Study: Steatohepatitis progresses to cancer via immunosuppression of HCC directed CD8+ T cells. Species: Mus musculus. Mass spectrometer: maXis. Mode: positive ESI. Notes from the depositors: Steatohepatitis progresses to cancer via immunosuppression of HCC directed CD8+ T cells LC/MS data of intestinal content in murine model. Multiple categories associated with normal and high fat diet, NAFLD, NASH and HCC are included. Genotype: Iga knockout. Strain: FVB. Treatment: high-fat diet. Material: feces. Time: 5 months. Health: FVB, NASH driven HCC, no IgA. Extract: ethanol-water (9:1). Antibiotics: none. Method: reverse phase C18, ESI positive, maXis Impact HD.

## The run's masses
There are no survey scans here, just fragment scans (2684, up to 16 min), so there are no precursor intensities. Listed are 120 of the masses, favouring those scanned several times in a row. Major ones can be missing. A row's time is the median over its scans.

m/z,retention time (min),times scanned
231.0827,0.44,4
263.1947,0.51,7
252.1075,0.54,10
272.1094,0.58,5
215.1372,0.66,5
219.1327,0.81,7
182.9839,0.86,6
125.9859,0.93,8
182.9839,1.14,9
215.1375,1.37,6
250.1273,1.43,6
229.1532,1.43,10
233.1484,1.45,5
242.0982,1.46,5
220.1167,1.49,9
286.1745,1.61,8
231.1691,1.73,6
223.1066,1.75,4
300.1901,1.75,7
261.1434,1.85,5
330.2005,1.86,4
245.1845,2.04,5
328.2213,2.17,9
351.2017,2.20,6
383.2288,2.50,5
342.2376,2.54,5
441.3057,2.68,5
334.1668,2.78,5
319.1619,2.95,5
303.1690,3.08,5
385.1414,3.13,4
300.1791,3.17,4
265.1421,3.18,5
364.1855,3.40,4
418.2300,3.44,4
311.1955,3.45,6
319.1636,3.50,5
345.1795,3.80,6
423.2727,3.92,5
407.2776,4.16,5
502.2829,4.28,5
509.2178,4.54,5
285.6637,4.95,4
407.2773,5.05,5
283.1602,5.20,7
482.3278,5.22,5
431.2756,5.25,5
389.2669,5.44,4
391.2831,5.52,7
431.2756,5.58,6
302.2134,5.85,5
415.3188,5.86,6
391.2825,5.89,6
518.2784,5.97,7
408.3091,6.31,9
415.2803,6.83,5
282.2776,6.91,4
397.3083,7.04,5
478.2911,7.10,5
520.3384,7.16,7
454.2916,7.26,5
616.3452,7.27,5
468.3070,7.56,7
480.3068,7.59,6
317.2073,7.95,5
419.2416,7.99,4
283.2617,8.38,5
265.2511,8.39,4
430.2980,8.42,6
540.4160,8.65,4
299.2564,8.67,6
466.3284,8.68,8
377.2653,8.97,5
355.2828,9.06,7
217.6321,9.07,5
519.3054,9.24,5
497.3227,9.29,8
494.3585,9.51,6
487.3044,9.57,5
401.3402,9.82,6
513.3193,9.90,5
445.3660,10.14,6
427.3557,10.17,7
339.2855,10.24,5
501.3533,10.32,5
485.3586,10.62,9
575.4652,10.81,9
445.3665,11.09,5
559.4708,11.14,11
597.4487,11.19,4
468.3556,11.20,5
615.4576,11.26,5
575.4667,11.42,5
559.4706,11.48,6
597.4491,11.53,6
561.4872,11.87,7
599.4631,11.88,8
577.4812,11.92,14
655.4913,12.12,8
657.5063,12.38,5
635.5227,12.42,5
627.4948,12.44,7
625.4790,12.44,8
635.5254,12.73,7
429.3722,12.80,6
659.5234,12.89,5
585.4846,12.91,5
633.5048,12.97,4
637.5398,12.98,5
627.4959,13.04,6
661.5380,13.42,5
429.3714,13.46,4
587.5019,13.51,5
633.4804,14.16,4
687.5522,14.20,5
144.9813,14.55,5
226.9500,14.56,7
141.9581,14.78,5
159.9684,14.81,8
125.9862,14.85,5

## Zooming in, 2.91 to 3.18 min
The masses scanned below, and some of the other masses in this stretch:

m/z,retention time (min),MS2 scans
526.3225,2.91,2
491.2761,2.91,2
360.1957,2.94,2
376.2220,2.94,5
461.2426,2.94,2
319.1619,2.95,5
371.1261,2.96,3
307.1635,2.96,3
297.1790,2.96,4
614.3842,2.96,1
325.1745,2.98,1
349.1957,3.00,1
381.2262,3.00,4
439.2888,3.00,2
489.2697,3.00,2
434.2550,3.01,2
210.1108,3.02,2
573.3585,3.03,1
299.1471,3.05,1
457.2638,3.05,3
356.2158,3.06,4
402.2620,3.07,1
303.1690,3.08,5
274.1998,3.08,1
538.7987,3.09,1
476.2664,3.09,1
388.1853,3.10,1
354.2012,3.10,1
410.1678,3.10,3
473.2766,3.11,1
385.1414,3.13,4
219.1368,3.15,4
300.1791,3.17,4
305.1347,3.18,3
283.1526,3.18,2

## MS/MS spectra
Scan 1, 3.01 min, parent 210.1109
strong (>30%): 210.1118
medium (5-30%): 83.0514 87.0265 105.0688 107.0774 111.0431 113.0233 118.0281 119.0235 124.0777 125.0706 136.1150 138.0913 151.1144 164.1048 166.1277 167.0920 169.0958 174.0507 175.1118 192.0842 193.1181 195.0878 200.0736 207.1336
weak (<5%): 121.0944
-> Ion formula probably C11H16NO3+.

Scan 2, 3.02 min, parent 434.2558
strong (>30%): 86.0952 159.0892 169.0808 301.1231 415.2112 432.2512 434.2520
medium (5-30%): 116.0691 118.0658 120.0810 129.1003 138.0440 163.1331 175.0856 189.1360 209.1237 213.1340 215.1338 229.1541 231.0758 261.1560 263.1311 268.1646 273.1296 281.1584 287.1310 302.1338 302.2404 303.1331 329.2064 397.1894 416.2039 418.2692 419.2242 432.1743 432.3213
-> Fragments with one fitting formula: 163.1331 C8H19O3+, 120.0810 C8H10N+, 116.0691 C5H10NO2+, 86.0952 C5H12N+.

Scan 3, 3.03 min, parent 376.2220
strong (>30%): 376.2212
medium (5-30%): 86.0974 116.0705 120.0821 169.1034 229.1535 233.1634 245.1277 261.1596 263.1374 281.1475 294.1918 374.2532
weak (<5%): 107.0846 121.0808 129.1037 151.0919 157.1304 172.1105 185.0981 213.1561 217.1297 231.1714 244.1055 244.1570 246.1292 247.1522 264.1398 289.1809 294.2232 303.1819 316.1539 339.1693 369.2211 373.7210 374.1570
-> Ion formula probably C20H30N3O4+. (p = 0.58).
Peaks:
376.2212: C20H30N3O4+ precursor
316.1539: C18H22NO4+ loss of C2H8N2
303.1819: C18H25NO3+•
294.1918: C16H26N2O3+•
281.1475: C14H21N2O4+ loss of C6H9N
263.1374: C14H19N2O3+
261.1596: C15H21N2O2+
245.1277: C14H17N2O2+
244.1570: C15H20N2O+•
244.1055: C13H14N3O2+
233.1634: C14H21N2O+
231.1714: C14H21N3+•
229.1535: C11H21N2O3+
172.1105: C12H14N+
116.0705: C5H10NO2+
107.0846: C8H11+
Chance of each structure for C20H29N3O4 [M+H]+:
Ile-Phe-Pro, CCC(C)C(N)C(=O)NC(Cc1ccccc1)C(=O)N1CCCC1C(=O)O, p=0.09
Leu-Phe-Pro, CC(C)CC(N)C(=O)NC(Cc1ccccc1)C(=O)N1CCCC1C(=O)O, p=0.09
Phe-Pro-Ile, CCC(C)C(NC(=O)C1CCCN1C(=O)C(N)Cc1ccccc1)C(=O)O, p=0.09
Phe-Leu-Pro, CC(C)CC(NC(=O)C(N)Cc1ccccc1)C(=O)N1CCCC1C(=O)O, p=0.05
not listed, p=0.68

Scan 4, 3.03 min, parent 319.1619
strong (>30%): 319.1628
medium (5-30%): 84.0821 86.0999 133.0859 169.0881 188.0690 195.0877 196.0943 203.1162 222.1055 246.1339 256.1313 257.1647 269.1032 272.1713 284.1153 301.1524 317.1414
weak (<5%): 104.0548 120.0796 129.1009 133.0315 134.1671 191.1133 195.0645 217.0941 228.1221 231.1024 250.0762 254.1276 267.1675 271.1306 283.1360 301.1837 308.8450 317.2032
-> Ion formula probably C17H23N2O4+. A better scan would help confirm this.

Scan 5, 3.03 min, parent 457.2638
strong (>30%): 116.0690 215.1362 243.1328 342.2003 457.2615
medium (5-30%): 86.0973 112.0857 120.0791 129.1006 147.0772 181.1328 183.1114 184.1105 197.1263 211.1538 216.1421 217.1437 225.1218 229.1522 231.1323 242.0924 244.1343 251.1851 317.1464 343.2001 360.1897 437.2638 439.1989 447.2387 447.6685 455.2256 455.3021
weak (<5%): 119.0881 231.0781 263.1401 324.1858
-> Ion formula probably C21H37N4O7+. A better scan would help confirm this. (p = 0.76).
Peaks:
457.2615: C21H37N4O7+ precursor
360.1897: C19H26N3O4+
343.2001: C20H27N2O3+
342.2003: C16H28N3O5+
243.1328: C11H19N2O4+
242.0924: C13H12N3O2+
231.1323: C10H19N2O4+
225.1218: C11H17N2O3+
211.1538: C10H19N4O+
184.1105: C13H14N+
183.1114: C9H15N2O2+
181.1328: C10H17N2O+
112.0857: C5H10N3+

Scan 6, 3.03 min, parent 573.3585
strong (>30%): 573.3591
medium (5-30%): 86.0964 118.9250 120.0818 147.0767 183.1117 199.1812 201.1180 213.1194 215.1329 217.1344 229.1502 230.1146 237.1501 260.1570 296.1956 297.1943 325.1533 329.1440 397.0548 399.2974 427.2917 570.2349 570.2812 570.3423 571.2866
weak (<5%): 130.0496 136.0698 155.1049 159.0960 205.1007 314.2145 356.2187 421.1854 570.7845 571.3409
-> Fragments with one fitting formula: 130.0496 C5H8NO3+, 86.0964 C5H12N+.

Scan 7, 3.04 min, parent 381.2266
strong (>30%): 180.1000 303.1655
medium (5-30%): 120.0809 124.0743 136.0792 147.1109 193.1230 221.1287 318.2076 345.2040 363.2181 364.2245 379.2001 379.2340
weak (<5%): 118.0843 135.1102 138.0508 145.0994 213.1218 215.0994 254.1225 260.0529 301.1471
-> Losses from the precursor: H2O to 363.2181. Fragments with one fitting formula: 120.0809 C8H10N+.

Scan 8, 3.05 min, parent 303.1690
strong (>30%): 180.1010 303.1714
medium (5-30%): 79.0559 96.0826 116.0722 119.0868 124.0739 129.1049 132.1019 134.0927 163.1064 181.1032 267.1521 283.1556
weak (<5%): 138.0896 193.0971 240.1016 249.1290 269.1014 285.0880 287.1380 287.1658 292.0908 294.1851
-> C17H23N2O3+; most likely C17H22N2O3 as [M+H]+. No structure assigned. (p = 0.80).
Peaks:
303.1714: C17H23N2O3+ precursor
287.1380: C16H19N2O3+ loss of CH4
240.1016: C15H14NO2+
193.0971: C10H13N2O2+
180.1010: C10H14NO2+
163.1064: C6H15N2O3+
132.1019: C6H14NO2+

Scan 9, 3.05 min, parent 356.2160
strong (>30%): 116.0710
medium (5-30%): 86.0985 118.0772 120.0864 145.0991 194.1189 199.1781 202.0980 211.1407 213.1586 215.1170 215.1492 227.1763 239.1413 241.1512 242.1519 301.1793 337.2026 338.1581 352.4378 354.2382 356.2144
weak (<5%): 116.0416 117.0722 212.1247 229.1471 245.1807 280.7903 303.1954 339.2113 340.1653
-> Ion formula probably C17H30N3O5+. A better scan would help confirm this. (p = 0.82).
Peaks:
356.2144: C17H30N3O5+ precursor
242.1519: C16H20NO+
213.1586: C11H21N2O2+
116.0710: C5H10NO2+

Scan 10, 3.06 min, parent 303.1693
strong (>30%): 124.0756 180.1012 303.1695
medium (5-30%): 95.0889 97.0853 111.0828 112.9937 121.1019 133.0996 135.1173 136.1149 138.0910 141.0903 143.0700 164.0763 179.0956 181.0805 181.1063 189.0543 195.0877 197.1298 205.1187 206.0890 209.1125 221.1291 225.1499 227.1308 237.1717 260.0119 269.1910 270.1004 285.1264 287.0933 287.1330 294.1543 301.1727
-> Ion formula probably C17H23N2O3+. (p = 0.64).
Peaks:
303.1695: C17H23N2O3+ precursor
227.1308: C15H17NO+•
189.0543: C11H9O3+
180.1012: C10H14NO2+
143.0700: C7H11O3+
141.0903: C8H13O2+
138.0910: C8H12NO+
124.0756: C7H10NO+

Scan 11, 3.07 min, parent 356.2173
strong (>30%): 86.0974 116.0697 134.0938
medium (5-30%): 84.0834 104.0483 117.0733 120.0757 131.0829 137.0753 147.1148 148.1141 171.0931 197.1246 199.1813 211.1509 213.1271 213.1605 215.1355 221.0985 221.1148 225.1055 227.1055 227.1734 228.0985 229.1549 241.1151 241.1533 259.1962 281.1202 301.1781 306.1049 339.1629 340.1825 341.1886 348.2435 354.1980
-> C17H30N3O5+; most likely C17H29N3O5 as [M+H]+. No structure assigned. A better scan would help confirm this. (p = 0.73).
Peaks:
241.1533: C12H21N2O3+
229.1549: C11H21N2O3+
227.1734: C12H23N2O2+
227.1055: C15H15O2+
213.1271: C15H17O+
120.0757: C3H10N3O2+
116.0697: C5H10NO2+
104.0483: C7H6N+
Chance of each structure for C17H29N3O5 [M+H]+:
CCCNC1OC1C(=O)NC(C(=O)N1CCCC1C(=O)O)C(C)CC, p=0.11
CCCNC(=O)C1OC1NC(C(=O)N1CCCC1C(=O)O)C(C)CC, p=0.04
not listed, p=0.85

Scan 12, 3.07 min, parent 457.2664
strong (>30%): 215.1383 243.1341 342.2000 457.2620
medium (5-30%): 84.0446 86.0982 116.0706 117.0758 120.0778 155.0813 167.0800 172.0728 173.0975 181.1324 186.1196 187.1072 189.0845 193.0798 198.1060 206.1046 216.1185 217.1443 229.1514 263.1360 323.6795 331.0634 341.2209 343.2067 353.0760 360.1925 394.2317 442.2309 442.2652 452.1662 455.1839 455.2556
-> Ion formula probably C26H37N2O5+. (p = 0.57).
Peaks:
360.1925: C24H26NO2+
341.2209: C21H29N2O2+
243.1341: C11H19N2O4+
215.1383: C10H19N2O3+
187.1072: C8H15N2O3+
181.1324: C10H17N2O+
167.0800: C8H11N2O2+
155.0813: C7H11N2O2+
116.0706: C5H10NO2+
84.0446: C4H6NO+

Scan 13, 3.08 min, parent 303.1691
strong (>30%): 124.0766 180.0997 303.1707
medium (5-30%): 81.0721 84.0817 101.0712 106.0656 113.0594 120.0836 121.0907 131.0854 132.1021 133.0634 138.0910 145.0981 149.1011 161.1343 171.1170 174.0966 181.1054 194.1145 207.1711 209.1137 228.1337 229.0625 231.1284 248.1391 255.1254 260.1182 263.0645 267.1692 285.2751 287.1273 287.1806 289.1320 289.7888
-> Ion formula probably C17H23N2O3+. Some main peaks are unassigned, so the spectrum may be mixed.

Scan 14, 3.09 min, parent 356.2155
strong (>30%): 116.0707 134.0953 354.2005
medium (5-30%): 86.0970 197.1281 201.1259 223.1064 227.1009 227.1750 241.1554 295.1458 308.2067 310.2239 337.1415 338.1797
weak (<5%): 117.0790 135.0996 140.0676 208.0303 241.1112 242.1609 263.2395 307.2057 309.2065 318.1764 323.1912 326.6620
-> Ion formula probably C17H30N3O5+. A better scan would help confirm this. (p = 0.80).
Peaks:
227.1750: C12H23N2O2+
227.1009: C10H15N2O4+
223.1064: C11H15N2O3+
201.1259: C14H17O+
197.1281: C10H17N2O2+
134.0953: C9H12N+
116.0707: C5H10NO2+
86.0970: C5H12N+

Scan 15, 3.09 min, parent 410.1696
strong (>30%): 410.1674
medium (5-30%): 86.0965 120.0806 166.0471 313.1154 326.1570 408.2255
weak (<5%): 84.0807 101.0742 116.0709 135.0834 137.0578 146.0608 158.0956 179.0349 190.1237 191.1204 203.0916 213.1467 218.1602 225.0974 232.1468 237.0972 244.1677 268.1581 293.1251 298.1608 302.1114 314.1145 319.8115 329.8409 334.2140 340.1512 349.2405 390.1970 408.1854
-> Fragments with one fitting formula: 158.0956 C11H12N+, 120.0806 C8H10N+, 116.0709 C5H10NO2+, 86.0965 C5H12N+, 84.0807 C5H10N+.

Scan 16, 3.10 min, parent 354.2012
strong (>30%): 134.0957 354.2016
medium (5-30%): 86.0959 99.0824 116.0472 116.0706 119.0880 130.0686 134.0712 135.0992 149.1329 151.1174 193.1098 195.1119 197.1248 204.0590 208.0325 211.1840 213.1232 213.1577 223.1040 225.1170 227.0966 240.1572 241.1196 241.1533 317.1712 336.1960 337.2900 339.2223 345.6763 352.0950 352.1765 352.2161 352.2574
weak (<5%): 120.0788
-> C17H28N3O5+; most likely C17H27N3O5 as [M+H]+. No structure assigned. (p = 0.88). Class: Carboxylic acids and derivatives. A better scan would help confirm this.
Peaks:
354.2016: C17H28N3O5+ precursor
241.1533: C12H21N2O3+
241.1196: C14H15N3O+•
240.1572: C13H22NO3+
213.1577: C11H21N2O2+
213.1232: C10H17N2O3+
195.1119: C10H15N2O2+
134.0957: C9H12N+
134.0712: C7H8N3+
116.0706: C5H10NO2+
86.0959: C5H12N+
Chance of each structure for C17H27N3O5 [M+H]+:
CCC(C)C(NC(=O)C1CCCN1C=O)C(=O)N1CCCC1C(=O)O (in silico), p=0.10
CC(C)CC(NC(=O)C1CCCN1C=O)C(=O)N1CCCC1C(=O)O (in silico), p=0.05
not listed, p=0.85

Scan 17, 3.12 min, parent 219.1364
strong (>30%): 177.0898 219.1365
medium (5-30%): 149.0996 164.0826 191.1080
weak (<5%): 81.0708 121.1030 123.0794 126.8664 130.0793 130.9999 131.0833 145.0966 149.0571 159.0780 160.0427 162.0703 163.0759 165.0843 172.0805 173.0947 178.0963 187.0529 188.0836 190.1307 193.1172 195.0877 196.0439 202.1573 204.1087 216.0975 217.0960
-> Ion formula C14H19O2+; adduct and structure open. (p = 0.99).
Peaks:
219.1365: C14H19O2+ precursor
177.0898: C11H13O2+ loss of C3H6
173.0947: C12H13O+ loss of C2H6O
164.0826: C10H12O2+•
123.0794: C8H11O+ loss of C6H8O

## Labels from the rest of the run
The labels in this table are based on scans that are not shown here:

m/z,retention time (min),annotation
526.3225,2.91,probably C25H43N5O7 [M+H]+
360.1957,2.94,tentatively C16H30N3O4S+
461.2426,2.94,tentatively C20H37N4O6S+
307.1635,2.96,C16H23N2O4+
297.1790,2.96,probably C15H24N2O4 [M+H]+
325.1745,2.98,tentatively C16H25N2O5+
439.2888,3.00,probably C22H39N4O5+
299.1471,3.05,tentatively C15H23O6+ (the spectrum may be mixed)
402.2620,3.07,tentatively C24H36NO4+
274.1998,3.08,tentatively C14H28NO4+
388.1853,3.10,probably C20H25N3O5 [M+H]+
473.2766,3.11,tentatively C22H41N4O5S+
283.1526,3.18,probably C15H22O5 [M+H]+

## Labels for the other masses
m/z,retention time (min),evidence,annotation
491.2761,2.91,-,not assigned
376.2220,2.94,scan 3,tentatively C20H30N3O4+
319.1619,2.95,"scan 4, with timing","tentatively C17H23N2O4+, though it may just be [M+Na]+ of the molecule that gives 297.1790 (C15H24N2O4)"
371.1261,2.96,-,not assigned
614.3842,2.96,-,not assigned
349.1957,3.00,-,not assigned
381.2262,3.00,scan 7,not assigned
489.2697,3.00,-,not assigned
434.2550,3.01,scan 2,not assigned
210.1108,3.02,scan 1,tentatively C11H16NO3+
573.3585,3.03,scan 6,not assigned
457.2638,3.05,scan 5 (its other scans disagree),tentatively C21H37N4O7+
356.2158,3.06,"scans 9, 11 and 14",probably C17H29N3O5 [M+H]+
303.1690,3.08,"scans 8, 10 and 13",probably C17H22N2O3 [M+H]+
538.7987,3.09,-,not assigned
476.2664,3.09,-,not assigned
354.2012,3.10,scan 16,probably C17H27N3O5 [M+H]+
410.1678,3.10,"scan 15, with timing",probably [M+Na]+ of the molecule that gives 388.1853 (C20H25N3O5)
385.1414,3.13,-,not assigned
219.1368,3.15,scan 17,C14H19O2+
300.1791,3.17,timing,probably [M+NH4]+ of the molecule that gives 283.1526 (C15H22O5)
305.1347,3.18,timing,probably [M+Na]+ of the molecule that gives 283.1526 (C15H22O5)

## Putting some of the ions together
- At 3.10 min, 2 masses probably come from one molecule, C20H25N3O5: 388.1853 [M+H]+ and 410.1678 [M+Na]+.
- At 3.18 min, 3 masses probably come from one molecule, C15H22O5: 283.1526 [M+H]+, 305.1347 [M+Na]+ and 300.1791 [M+NH4]+.